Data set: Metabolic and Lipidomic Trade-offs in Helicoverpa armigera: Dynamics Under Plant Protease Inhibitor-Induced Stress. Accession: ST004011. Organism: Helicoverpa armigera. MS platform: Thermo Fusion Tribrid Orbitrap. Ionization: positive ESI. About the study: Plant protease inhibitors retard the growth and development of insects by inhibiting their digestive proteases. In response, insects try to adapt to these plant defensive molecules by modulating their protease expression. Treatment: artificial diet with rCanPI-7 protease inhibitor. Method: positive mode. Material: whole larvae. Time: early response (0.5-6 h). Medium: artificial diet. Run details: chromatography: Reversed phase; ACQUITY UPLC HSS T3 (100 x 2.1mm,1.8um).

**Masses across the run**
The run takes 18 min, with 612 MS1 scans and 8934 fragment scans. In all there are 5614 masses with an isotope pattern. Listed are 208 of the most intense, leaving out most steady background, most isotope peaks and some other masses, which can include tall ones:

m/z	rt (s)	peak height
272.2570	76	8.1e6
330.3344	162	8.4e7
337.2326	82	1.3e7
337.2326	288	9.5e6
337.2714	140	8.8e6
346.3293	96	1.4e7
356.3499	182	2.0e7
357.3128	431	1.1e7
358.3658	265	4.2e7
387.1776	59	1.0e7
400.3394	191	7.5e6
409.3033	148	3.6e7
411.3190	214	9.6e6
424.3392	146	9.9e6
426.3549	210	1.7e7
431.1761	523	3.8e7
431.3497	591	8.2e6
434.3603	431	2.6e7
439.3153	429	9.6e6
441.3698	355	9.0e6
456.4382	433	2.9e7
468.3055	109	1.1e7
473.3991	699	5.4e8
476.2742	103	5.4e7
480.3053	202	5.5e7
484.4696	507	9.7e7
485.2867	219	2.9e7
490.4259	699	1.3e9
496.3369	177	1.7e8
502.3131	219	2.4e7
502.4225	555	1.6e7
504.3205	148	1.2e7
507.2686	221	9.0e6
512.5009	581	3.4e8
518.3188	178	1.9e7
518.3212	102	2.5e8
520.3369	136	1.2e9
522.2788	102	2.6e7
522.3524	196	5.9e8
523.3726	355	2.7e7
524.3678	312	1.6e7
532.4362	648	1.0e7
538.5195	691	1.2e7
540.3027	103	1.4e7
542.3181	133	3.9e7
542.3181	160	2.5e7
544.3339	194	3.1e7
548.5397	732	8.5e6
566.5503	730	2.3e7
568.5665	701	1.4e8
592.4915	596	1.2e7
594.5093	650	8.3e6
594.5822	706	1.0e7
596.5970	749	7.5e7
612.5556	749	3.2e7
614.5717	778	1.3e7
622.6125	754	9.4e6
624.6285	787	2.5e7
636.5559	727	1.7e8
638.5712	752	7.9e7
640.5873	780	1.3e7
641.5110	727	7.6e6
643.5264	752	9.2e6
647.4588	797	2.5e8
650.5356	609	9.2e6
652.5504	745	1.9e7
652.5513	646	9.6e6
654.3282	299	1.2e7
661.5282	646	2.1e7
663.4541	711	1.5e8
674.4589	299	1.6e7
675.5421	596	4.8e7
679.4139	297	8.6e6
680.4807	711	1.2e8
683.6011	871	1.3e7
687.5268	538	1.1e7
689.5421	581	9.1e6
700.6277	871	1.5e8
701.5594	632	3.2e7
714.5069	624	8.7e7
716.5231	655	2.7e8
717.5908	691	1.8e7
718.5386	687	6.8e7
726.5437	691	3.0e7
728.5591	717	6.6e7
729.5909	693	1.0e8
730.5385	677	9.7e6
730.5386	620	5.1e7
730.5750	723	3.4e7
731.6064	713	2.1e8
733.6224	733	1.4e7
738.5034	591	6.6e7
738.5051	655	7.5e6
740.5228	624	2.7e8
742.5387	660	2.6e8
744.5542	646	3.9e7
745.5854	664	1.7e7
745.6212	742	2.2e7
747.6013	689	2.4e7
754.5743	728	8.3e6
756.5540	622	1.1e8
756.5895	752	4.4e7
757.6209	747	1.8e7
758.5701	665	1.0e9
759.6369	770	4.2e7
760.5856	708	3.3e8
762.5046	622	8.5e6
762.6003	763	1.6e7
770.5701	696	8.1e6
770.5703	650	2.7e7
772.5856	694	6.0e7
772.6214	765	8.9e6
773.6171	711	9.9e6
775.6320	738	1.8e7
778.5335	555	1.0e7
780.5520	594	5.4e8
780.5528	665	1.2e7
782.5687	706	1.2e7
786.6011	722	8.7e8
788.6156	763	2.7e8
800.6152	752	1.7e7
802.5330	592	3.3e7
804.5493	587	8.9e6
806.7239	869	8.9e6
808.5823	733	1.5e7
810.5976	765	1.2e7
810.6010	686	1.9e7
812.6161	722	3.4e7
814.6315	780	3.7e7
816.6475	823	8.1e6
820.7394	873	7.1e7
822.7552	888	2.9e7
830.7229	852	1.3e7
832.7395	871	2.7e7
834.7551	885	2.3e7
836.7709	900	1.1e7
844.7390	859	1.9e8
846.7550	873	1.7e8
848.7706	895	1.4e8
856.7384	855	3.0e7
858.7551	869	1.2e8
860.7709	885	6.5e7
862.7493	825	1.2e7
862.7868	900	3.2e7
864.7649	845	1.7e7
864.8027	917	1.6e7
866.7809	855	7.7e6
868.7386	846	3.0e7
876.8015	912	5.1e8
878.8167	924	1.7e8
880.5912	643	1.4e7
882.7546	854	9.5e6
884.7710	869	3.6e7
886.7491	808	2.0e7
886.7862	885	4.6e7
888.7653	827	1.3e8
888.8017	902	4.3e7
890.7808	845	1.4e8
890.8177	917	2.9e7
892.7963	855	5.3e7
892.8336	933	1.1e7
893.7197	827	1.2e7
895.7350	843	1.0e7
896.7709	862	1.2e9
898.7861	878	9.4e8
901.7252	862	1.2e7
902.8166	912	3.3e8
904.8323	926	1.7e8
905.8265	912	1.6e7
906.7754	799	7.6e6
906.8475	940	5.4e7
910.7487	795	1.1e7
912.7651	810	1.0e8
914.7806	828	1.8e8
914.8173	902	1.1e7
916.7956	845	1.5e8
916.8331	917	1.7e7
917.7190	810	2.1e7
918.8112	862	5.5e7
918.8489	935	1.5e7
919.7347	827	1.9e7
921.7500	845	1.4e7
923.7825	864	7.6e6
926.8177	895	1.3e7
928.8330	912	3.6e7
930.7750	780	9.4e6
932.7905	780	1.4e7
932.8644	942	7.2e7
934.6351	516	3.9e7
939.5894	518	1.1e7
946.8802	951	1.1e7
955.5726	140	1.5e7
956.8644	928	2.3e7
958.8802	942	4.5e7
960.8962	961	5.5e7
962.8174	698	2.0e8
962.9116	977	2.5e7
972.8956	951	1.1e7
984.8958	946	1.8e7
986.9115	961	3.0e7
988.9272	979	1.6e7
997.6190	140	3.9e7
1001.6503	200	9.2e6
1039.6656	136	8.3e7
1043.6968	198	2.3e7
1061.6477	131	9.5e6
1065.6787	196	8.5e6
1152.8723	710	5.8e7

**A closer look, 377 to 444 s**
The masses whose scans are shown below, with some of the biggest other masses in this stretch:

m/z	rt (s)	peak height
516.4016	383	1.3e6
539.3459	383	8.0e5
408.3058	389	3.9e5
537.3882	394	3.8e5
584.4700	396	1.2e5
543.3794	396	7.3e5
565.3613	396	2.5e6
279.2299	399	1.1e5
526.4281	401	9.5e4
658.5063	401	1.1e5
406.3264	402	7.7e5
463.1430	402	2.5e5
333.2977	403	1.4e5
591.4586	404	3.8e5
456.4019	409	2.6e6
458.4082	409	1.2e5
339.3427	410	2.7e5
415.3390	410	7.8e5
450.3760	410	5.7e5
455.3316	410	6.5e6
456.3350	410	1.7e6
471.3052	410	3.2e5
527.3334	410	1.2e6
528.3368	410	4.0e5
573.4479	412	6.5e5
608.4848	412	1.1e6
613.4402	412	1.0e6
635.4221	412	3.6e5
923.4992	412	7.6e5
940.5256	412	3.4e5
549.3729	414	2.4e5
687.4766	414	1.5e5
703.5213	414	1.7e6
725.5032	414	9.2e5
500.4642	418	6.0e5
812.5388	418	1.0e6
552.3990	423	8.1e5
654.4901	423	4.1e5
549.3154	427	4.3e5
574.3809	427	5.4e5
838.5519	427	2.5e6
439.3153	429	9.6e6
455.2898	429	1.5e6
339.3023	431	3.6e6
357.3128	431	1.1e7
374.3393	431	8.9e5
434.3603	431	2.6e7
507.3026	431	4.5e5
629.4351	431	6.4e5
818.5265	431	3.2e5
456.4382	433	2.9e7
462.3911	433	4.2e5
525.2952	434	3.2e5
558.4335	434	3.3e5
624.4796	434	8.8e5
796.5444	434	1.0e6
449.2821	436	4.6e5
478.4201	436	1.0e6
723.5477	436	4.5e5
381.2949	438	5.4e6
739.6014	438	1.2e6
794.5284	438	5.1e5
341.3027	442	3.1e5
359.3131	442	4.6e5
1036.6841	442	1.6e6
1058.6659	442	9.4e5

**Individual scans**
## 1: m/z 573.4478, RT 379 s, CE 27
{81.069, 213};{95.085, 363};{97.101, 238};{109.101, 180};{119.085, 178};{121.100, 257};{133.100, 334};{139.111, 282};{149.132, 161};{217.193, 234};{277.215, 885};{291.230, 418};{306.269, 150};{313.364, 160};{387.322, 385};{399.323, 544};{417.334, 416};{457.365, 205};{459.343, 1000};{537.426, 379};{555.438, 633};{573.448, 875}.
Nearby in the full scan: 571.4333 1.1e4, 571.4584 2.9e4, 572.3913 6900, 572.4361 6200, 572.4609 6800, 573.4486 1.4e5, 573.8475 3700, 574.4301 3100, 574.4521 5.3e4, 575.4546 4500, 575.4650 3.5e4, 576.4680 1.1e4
Tentative composition C36H61O5+. Confidence 0.65.
Peak formulas, by exact mass: 573.448 = C36H61O5+ precursor | 555.438 = C36H59O4+ | 537.426 = C36H57O3+ | 459.343 = C29H47O4+ | 457.365 = C30H49O3+ | 417.334 = C27H45O3+ | 399.323 = C27H43O2+ | 387.322 = C26H43O2+ | 291.230 = C19H31O2+ | 277.215 = C18H29O2+ | 217.193 = C16H25+ | 149.132 = C11H17+ | 139.111 = C9H15O+ | 133.100 = C10H13+ | 121.100 = C9H13+ | 119.085 = C9H11+ | 109.101 = C8H13+ | 97.101 = C7H13+ | 95.085 = C7H11+ | 81.069 = C6H9+

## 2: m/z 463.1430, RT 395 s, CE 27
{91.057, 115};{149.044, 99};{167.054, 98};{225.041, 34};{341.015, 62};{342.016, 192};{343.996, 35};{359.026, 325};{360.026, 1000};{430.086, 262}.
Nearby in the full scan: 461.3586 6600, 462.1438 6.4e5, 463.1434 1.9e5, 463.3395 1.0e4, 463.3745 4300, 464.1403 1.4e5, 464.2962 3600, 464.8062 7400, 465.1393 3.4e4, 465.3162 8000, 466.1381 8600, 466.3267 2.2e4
Reads as siloxane background ion. This scan alone may not settle the call. Confidence 0.93.

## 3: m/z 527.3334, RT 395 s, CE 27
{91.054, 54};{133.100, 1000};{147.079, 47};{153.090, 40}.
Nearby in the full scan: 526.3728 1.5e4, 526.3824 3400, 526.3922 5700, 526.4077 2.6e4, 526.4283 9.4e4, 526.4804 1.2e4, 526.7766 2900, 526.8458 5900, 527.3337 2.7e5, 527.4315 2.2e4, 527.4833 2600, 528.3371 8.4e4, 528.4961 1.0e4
C32H47O6+; most likely C32H46O6 as [M+H]+. No structure assigned. Confidence 0.78.
Peak formulas, by exact mass: 147.079 = C10H11O+ | 133.100 = C10H13+ | 91.054 = C7H7+

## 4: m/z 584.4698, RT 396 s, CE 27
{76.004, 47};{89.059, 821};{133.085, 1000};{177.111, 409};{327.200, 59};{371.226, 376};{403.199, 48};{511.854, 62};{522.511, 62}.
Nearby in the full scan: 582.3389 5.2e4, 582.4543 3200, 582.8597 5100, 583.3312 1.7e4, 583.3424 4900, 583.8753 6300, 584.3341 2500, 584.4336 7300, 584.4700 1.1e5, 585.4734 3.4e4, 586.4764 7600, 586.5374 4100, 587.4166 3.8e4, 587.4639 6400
[M+NH4]+ of C30H62O9; a weak lead is CCCCCCCCCCCCCCOCCOCCOCCOCCOCCOCCOCCOCCO or something close to it. Confidence 0.60.
Peak formulas, by exact mass: 371.226 = C16H35O9+ | 327.200 = C14H31O8+ | 177.111 = C8H17O4+ | 133.085 = C6H13O3+ | 89.059 = C4H9O2+

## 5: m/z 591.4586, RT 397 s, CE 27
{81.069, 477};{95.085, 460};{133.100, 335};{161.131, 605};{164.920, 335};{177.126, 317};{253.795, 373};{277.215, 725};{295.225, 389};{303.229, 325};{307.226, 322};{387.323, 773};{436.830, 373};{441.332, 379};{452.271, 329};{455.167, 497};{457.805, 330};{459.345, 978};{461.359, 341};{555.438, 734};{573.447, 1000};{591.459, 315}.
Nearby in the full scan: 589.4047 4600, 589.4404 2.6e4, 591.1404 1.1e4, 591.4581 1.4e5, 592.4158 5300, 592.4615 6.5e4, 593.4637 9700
Tentative composition C36H63O6+. This scan alone may not settle the call. Confidence 0.83.
Peak formulas, by exact mass: 591.459 = C36H63O6+ precursor | 573.447 = C36H61O5+ | 555.438 = C36H59O4+ | 461.359 = C29H49O4+ | 459.345 = C29H47O4+ | 387.323 = C26H43O2+ | 307.226 = C19H31O3+ | 303.229 = C20H31O2+ | 295.225 = C18H31O3+ | 277.215 = C18H29O2+ | 177.126 = C12H17O+ | 161.131 = C12H17+ | 133.100 = C10H13+ | 95.085 = C7H11+ | 81.069 = C6H9+

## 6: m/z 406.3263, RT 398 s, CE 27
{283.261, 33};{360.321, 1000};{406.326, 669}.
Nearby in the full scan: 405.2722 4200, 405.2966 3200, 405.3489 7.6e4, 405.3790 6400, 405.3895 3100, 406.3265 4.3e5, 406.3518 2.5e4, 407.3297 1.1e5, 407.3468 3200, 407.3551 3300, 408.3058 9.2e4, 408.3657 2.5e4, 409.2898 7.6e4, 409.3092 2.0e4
Composition C23H45NNaO3+; not identified further. This scan alone may not settle the call. Confidence 0.90.
Chance of each structure for C23H45NO3 [M+Na]+: Serinolamide A, CCCCCCCCCCCCCC=CCCC(=O)N(C)C(CO)COC: 0.21 | none of these: 0.79
Peak formulas, by exact mass: 406.326 = C23H45NNaO3+ precursor | 360.321 = C22H43NNaO+

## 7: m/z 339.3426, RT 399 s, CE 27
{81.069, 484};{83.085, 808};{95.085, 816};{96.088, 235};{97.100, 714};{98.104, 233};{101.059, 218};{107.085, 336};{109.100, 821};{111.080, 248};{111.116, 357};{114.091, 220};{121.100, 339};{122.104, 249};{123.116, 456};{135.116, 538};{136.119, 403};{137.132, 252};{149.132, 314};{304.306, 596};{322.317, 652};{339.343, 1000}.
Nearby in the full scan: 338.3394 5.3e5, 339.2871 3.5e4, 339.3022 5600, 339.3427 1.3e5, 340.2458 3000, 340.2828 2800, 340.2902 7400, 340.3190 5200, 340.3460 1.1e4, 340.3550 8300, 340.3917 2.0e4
Tentatively the lipid FA 22:1 amide (C22H43NO, [M+H]+). What was isolated is the M+1 isotope of that ion. Confidence 0.71.

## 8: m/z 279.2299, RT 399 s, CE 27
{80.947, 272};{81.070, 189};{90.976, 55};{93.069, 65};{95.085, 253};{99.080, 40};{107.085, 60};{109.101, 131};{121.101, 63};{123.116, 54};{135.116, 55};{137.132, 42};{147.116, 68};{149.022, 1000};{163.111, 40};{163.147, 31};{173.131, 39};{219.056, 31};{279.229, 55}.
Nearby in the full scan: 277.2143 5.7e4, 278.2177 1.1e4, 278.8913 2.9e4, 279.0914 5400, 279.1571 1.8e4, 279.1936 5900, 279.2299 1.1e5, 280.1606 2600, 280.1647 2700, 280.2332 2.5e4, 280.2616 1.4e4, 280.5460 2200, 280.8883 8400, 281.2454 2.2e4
Composition C18H31O2+; not identified further. Much of the strong signal is not assigned to this ion.

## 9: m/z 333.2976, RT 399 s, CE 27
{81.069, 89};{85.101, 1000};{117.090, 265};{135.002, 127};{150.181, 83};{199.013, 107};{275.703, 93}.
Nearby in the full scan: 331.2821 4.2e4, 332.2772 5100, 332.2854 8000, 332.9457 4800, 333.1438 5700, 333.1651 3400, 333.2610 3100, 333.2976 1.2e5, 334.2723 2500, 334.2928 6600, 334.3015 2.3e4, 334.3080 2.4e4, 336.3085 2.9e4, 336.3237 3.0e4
Tentative composition C19H41O4+. This scan alone may not settle the call. Confidence 0.88.
Chance of each structure for C19H40O4 [M+H]+: 2-[2-[2-(2-propylheptoxy)propoxy]propoxy]propan-1-ol, CCCCCC(CCC)COC(C)COC(C)COC(C)CO: 0.09 | 2-[2-(2-decoxypropoxy)propoxy]propan-1-ol, CCCCCCCCCCOC(C)COC(C)COC(C)CO: 0.05 | 2-[2-(2-tridecoxyethoxy)ethoxy]ethanol, CCCCCCCCCCCCCOCCOCCOCCO: 0.03 | none of these: 0.83
Peak formulas, by exact mass: 117.090 = C6H13O2+ | 85.101 = C6H13+ | 81.069 = C6H9+

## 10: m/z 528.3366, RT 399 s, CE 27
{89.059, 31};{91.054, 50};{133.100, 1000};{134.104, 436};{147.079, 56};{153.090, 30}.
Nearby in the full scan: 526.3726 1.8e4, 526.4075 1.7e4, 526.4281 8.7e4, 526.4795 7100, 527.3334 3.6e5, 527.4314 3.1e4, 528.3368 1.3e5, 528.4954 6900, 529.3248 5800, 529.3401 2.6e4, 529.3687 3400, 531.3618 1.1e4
C32H47O6+; most likely C32H46O6 as [M+H]+. No structure assigned. What was isolated is the M+1 isotope of that ion. Confidence 0.70.

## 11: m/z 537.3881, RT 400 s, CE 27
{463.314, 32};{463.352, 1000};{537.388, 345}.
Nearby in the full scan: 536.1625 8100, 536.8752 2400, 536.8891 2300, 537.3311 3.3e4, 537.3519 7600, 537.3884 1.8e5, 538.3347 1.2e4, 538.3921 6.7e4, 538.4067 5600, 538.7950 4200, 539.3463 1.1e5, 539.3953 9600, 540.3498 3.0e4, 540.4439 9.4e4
Tentative composition C33H54NaO4+. Confidence 0.58.

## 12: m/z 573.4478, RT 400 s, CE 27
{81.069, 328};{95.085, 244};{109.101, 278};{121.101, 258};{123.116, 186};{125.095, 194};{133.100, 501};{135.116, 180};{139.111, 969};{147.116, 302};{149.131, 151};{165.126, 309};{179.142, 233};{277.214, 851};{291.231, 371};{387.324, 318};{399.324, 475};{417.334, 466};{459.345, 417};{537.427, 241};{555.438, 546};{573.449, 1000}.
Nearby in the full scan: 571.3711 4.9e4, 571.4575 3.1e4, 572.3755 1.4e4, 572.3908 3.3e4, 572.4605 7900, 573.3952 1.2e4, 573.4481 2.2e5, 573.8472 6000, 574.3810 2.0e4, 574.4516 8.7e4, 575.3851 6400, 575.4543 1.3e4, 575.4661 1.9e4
Tentative composition C36H61O5+. Confidence 0.65.
Peak formulas, by exact mass: 573.449 = C36H61O5+ precursor | 555.438 = C36H59O4+ | 537.427 = C36H57O3+ | 459.345 = C29H47O4+ | 417.334 = C27H45O3+ | 399.324 = C27H43O2+ | 387.324 = C26H43O2+ | 291.231 = C19H31O2+ | 277.214 = C18H29O2+ | 179.142 = C12H19O+ | 165.126 = C11H17O+ | 149.131 = C11H17+ | 147.116 = C11H15+ | 139.111 = C9H15O+ | 135.116 = C10H15+ | 133.100 = C10H13+ | 125.095 = C8H13O+ | 123.116 = C9H15+ | 121.101 = C9H13+ | 109.101 = C8H13+ | 95.085 = C7H11+ | 81.069 = C6H9+

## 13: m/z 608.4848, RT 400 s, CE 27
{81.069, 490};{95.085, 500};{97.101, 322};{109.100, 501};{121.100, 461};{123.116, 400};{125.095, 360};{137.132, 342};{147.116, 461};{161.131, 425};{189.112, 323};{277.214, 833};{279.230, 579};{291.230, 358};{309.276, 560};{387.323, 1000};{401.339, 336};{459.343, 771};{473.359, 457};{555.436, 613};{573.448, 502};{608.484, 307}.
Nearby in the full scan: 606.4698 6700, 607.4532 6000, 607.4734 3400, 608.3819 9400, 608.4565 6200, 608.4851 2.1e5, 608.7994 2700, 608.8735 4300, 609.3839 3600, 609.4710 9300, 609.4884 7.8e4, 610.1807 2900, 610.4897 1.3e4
Tentative composition C36H66NO6+. Another ion of the same compound would help confirm this. Confidence 0.66.
Peak formulas, by exact mass: 608.484 = C36H66NO6+ precursor | 573.448 = C36H61O5+ | 555.436 = C36H59O4+ | 401.339 = C27H45O2+ | 387.323 = C26H43O2+ | 309.276 = C20H37O2+ | 291.230 = C19H31O2+ | 279.230 = C18H31O2+ | 277.214 = C18H29O2+ | 189.112 = C9H17O4+ | 161.131 = C12H17+ | 147.116 = C11H15+ | 137.132 = C10H17+ | 125.095 = C8H13O+ | 123.116 = C9H15+ | 121.100 = C9H13+ | 109.100 = C8H13+ | 97.101 = C7H13+ | 95.085 = C7H11+ | 81.069 = C6H9+

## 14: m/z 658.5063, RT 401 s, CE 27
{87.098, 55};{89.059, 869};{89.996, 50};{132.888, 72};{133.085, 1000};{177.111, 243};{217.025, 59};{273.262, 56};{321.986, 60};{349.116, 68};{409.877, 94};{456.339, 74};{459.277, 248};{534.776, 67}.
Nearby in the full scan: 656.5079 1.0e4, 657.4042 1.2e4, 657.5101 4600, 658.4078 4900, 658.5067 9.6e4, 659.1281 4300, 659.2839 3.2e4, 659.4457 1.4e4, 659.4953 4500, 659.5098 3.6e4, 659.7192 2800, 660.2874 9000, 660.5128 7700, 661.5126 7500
C33H72NO11+; most likely C33H68O11 as [M+NH4]+. No structure assigned. Confidence 0.76. Likely class: Organooxygen compounds.
Chance of each structure for C33H68O11 [M+NH4]+: C13-Alcohol-10-ethoxylate, CCCCCCCCCCCCCOCCOCCOCCOCCOCCOCCOCCOCCOCCOCCO: 0.23 | CCCCCCCCCCCC(C)OCCOCCOCCOCCOCCOCCOCCOCCOCCOCCO: 0.20 | CC(C)CCCCCCCCCCOCCOCCOCCOCCOCCOCCOCCOCCOCCOCCO: 0.05 | none of these: 0.52
Peak formulas, by exact mass: 459.277 = C20H43O11+ | 177.111 = C8H17O4+ | 133.085 = C6H13O3+ | 89.059 = C4H9O2+

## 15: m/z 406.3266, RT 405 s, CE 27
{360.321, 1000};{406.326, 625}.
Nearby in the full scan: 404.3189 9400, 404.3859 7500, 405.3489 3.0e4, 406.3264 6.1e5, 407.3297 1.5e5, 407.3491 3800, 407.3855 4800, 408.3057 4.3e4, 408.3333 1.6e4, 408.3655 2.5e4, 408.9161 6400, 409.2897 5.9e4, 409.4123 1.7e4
Tentative composition C23H45NNaO3+. This scan alone may not settle the call. Confidence 0.70.
Chance of each structure for C23H45NO3 [M+Na]+: Serinolamide A, CCCCCCCCCCCCCC=CCCC(=O)N(C)C(CO)COC: 0.17 | none of these: 0.83
Peak formulas, by exact mass: 406.326 = C23H45NNaO3+ precursor | 360.321 = C22H43NNaO+

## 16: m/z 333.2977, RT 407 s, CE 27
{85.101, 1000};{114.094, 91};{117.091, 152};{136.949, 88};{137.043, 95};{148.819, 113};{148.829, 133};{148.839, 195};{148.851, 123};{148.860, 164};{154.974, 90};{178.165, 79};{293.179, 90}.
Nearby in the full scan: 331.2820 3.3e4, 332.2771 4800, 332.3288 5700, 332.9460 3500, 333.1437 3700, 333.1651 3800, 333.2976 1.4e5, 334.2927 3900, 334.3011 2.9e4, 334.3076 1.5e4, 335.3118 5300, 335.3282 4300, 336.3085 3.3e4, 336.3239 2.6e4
Composition C19H41O4+; not identified further. This scan alone may not settle the call. Confidence 0.91.
Chance of each structure for C19H40O4 [M+H]+: 2-[2-[2-(2-propylheptoxy)propoxy]propoxy]propan-1-ol, CCCCCC(CCC)COC(C)COC(C)COC(C)CO: 0.05 | 2-[2-(2-decoxypropoxy)propoxy]propan-1-ol, CCCCCCCCCCOC(C)COC(C)COC(C)CO: 0.04 | 2-[2-(2-tridecoxyethoxy)ethoxy]ethanol, CCCCCCCCCCCCCOCCOCCOCCO: 0.03 | none of these: 0.88
Peak formulas, by exact mass: 117.091 = C6H13O2+ | 85.101 = C6H13+

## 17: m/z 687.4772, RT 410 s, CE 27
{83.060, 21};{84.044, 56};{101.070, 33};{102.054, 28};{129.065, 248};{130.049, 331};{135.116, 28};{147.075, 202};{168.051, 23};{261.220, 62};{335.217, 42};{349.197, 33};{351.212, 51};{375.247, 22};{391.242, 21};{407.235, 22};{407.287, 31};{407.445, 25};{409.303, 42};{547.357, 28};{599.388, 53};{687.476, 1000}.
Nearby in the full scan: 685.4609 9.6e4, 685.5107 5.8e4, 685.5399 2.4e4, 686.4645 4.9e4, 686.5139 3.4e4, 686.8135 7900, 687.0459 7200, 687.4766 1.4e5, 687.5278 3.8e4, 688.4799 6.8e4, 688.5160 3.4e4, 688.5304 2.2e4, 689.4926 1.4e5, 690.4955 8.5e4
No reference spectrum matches. No formula scored well. Fragments with one fitting formula: 135.116 C10H15+, 130.049 C5H8NO3+, 102.054 C4H8NO2+, 101.070 C4H9N2O+, 84.044 C4H6NO+, 83.060 C4H7N2+. Possible markers: 84.044 (glutamate or glutamine fragment).

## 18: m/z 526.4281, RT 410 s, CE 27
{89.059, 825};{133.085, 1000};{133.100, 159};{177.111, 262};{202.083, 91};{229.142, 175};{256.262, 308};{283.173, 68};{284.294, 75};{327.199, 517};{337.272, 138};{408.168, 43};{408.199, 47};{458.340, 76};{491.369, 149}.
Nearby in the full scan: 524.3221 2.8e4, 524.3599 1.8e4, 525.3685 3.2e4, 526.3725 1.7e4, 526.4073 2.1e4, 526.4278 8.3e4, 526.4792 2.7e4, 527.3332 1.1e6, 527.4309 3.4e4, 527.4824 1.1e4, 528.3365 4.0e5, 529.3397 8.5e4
Tentative composition C27H60NO8+. Confidence 0.75. Likely class: Organooxygen compounds.
Peak formulas, by exact mass: 327.199 = C14H31O8+ | 284.294 = C18H38NO+ | 283.173 = C12H27O7+ | 256.262 = C16H34NO+ | 229.142 = C12H21O4+ | 133.100 = C10H13+

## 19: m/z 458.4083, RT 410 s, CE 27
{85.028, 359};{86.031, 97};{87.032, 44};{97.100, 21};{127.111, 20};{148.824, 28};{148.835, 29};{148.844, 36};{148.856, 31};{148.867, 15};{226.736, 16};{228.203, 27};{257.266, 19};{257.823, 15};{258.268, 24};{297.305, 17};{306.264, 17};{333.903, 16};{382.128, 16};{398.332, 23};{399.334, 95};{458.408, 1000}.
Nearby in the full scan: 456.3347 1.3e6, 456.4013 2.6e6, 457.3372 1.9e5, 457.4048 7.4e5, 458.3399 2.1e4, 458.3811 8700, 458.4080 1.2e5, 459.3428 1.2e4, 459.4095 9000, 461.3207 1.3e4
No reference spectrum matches. No formula scored well. Precursor loses C3H9N to 399.334. Fragments with one fitting formula: 97.100 C7H13+, 85.028 C4H5O2+.

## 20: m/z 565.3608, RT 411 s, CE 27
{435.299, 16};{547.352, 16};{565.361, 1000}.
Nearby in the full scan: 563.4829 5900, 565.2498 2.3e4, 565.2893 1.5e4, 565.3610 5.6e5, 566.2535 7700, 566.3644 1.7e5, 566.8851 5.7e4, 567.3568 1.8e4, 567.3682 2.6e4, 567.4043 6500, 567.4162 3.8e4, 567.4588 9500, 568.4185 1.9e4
C29H54N2NaO5S+; most likely C29H54N2O5S as [M+Na]+. No structure assigned. Confidence 0.89. Likely class: Fatty Acyls. Another ion of the same compound would help confirm this.
Peak formulas, by exact mass: 565.361 = C29H54N2NaO5S+ precursor | 547.352 = C29H52N2NaO4S+

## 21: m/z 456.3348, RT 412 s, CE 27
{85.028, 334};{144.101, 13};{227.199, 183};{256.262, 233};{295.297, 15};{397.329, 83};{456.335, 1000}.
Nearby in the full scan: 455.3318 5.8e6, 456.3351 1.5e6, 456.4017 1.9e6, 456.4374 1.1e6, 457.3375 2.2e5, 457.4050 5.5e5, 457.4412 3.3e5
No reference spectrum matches. Ranked ion formulas (unconfirmed): C25H46NO6+, score 0.25. Fragments with one fitting formula: 85.028 C4H5O2+. The spectrum may be mixed.

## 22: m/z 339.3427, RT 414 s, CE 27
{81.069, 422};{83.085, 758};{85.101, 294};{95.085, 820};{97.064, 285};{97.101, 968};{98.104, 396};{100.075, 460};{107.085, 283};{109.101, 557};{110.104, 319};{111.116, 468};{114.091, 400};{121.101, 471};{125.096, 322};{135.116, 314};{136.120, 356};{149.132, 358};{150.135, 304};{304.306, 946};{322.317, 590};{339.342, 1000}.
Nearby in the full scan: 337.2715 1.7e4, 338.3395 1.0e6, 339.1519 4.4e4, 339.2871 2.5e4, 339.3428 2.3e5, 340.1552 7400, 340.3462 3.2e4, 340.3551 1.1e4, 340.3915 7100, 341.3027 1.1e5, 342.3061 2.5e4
Tentatively the lipid FA 22:1 amide (C22H43NO, [M+H]+). What was isolated is the M+1 isotope of that ion. Confidence 0.90.

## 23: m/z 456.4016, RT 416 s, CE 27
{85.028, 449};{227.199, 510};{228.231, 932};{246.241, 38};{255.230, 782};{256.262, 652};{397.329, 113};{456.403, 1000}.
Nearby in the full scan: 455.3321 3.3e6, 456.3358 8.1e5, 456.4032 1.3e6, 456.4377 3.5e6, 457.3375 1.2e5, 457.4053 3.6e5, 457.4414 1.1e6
Composition C27H54NO4+; not identified further. This scan alone may not settle the call. Confidence 0.93. The spectrum may be mixed.
Peak formulas, by exact mass: 456.403 = C27H54NO4+ precursor | 397.329 = C24H45O4+ | 256.262 = C16H34NO+ | 255.230 = C16H31O2+ | 246.241 = C14H32NO2+ | 228.231 = C14H30NO+ | 227.199 = C14H27O2+ | 85.028 = C4H5O2+

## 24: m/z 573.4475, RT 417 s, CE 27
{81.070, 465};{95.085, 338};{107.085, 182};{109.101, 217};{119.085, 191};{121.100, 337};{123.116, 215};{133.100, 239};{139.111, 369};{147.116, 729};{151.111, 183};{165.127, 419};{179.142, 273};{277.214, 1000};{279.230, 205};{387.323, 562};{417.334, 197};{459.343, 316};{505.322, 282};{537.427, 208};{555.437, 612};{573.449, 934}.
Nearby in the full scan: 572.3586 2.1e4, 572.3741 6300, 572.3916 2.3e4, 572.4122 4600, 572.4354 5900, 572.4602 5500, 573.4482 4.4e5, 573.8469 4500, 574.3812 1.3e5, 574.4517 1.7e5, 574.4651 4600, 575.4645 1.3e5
This mass peaks at the same time as that of scan 13, which has this ion among its fragments, so it may be a piece broken off in the ion source. Going by this scan only: Tentative composition C36H61O5+. This scan alone may not settle the call. Confidence 0.82.
Peak formulas, by exact mass: 573.449 = C36H61O5+ precursor | 555.437 = C36H59O4+ | 537.427 = C36H57O3+ | 459.343 = C29H47O4+ | 417.334 = C27H45O3+ | 387.323 = C26H43O2+ | 279.230 = C18H31O2+ | 277.214 = C18H29O2+ | 179.142 = C12H19O+ | 165.127 = C11H17O+ | 151.111 = C10H15O+ | 147.116 = C11H15+ | 139.111 = C9H15O+ | 133.100 = C10H13+ | 123.116 = C9H15+ | 121.100 = C9H13+ | 119.085 = C9H11+ | 109.101 = C8H13+ | 107.085 = C8H11+ | 95.085 = C7H11+ | 81.070 = C6H9+

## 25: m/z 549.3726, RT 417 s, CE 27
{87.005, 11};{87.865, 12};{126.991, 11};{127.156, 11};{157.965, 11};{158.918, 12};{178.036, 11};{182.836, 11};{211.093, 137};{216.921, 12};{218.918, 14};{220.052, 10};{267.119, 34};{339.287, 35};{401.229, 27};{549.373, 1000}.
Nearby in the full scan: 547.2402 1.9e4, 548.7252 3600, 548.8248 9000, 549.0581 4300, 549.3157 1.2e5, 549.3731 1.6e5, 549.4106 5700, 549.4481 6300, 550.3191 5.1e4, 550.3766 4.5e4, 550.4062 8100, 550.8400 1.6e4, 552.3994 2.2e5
Tentative composition C30H54NaO7+.
Peak formulas, by exact mass: 549.373 = C30H54NaO7+ precursor | 267.119 = C12H20NaO5+ | 211.093 = C9H16NaO4+ | 87.005 = CH4NaO3+

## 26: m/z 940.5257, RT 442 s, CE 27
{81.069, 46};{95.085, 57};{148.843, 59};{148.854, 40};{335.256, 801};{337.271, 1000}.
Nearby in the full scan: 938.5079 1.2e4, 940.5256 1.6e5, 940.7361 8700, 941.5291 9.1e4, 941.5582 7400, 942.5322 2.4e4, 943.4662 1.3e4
Tentative composition C45H84NO15P2+. Another ion of the same compound would help confirm this. Confidence 0.73.
Peak formulas, by exact mass: 337.271 = C21H37O3+ | 335.256 = C21H35O3+ | 95.085 = C7H11+ | 81.069 = C6H9+

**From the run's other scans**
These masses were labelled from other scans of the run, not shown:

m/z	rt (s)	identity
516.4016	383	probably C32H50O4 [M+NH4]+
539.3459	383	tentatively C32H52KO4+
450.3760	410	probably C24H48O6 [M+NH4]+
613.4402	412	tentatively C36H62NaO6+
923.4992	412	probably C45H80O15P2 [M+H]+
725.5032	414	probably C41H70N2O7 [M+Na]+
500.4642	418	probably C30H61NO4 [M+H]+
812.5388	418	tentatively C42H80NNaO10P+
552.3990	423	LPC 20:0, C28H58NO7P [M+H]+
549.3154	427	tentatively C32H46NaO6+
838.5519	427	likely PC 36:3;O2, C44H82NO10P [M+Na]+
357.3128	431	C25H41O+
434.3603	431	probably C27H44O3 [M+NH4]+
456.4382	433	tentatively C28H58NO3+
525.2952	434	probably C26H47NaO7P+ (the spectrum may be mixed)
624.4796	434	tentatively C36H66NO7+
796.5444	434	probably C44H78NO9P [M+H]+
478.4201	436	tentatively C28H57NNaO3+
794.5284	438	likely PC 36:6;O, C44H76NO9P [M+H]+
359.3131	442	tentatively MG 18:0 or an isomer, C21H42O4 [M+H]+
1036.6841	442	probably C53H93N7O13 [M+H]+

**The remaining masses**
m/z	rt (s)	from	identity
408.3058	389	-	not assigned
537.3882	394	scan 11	tentatively C33H54NaO4+
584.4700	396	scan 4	tentatively CCCCCCCCCCCCCCOCCOCCOCCOCCOCCOCCOCCOCCO or an isomer, C30H62O9 [M+NH4]+, usually a lab contaminant
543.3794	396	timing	probably [M+H]+ of the molecule that gives 565.3613 (C29H54N2O5S)
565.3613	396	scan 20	probably C29H54N2O5S [M+Na]+
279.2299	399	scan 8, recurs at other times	probably C18H31O2+ (the spectrum may be mixed) (perhaps background, or a peak's tail)
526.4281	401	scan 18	tentatively C27H60NO8+
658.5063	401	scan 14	probably C33H68O11 [M+NH4]+
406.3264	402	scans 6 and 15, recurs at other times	probably C23H45NNaO3+ (perhaps background, or a peak's tail)
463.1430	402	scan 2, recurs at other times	probably a siloxane background ion (perhaps background, or a peak's tail)
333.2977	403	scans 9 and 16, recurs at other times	tentatively C19H41O4+ (perhaps background, or a peak's tail)
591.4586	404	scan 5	tentatively C36H63O6+
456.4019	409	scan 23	probably C27H54NO4+ (the spectrum may be mixed)
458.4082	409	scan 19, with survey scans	probably an isotope peak of 456.4019
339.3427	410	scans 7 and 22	perhaps an isotope peak of C22H44NO+
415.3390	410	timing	probably [M+H-H2O]+ of the molecule that gives 450.3760 (C24H48O6)
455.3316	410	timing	probably [M+Na]+ of the molecule that gives 450.3760 (C24H48O6)
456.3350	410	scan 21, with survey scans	probably an isotope peak of 455.3316
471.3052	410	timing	probably [M+K]+ of the molecule that gives 450.3760 (C24H48O6)
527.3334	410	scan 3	probably C32H46O6 [M+H]+
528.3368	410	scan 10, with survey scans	probably an isotope peak of 527.3334
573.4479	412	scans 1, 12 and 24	tentatively C36H61O5+
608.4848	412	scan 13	tentatively C36H66NO6+
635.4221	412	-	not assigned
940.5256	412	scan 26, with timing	probably [M+NH4]+ of the molecule that gives 923.4992 (C45H80O15P2)
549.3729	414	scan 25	tentatively C30H54NaO7+
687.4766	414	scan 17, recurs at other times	not assigned (perhaps background, or a peak's tail)
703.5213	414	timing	probably [M+H]+ of the molecule that gives 725.5032 (C41H70N2O7)
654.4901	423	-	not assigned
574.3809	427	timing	probably [M+Na]+ of the molecule that gives 552.3990 (LPC 20:0)
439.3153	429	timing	probably [M+Na]+ of the molecule that gives 434.3603 (C27H44O3)
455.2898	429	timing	probably [M+K]+ of the molecule that gives 434.3603 (C27H44O3)
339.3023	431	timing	probably [M+H-H2O]+ of the molecule that gives 357.3128 (C25H40O)
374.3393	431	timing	probably [M+NH4]+ of the molecule that gives 357.3128 (C25H40O)
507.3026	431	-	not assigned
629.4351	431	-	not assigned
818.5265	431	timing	probably [M+Na]+ of the molecule that gives 796.5444 (C44H78NO9P)
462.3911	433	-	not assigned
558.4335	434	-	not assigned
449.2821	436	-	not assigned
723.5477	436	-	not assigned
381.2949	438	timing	probably [M+Na]+ of the molecule that gives 359.3131 (tentatively MG 18:0 or an isomer)
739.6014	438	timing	probably [2M+Na]+ of the molecule that gives 359.3131 (tentatively MG 18:0 or an isomer)
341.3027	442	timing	probably [M+H-H2O]+ of the molecule that gives 359.3131 (tentatively MG 18:0 or an isomer)
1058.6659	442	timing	probably [M+Na]+ of the molecule that gives 1036.6841 (C53H93N7O13)

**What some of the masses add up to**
- At 396 s, 2 masses probably come from one molecule, C29H54N2O5S: 565.3613 [M+Na]+ and 543.3794 [M+H]+.
- At 410 s, 4 masses probably come from one molecule, C24H48O6: 450.3760 [M+NH4]+, 455.3316 [M+Na]+, 471.3052 [M+K]+ and 415.3390 [M+H-H2O]+.
- At 412 s, 2 masses probably come from one molecule, C45H80O15P2: 923.4992 [M+H]+ and 940.5256 [M+NH4]+.
- At 414 s, 2 masses probably come from one molecule, C41H70N2O7: 725.5032 [M+Na]+ and 703.5213 [M+H]+.
- At 423 s, 2 masses probably come from one molecule, LPC 20:0 (C28H58NO7P): 552.3990 [M+H]+ and 574.3809 [M+Na]+.
- At 431 s, 3 masses probably come from one molecule, C27H44O3: 434.3603 [M+NH4]+, 439.3153 [M+Na]+ and 455.2898 [M+K]+.
- At 431 s, 3 masses probably come from one molecule, C25H40O: 357.3128 [M+H]+, 374.3393 [M+NH4]+ and 339.3023 [M+H-H2O]+.
- At 434 s, 2 masses probably come from one molecule, C44H78NO9P: 796.5444 [M+H]+ and 818.5265 [M+Na]+.
- At 442 s, 4 masses probably come from one molecule, tentatively MG 18:0 or an isomer (C21H42O4): 359.3131 [M+H]+, 381.2949 [M+Na]+, 341.3027 [M+H-H2O]+ and 739.6014 [2M+Na]+.
- At 442 s, 2 masses probably come from one molecule, C53H93N7O13: 1036.6841 [M+H]+ and 1058.6659 [M+Na]+.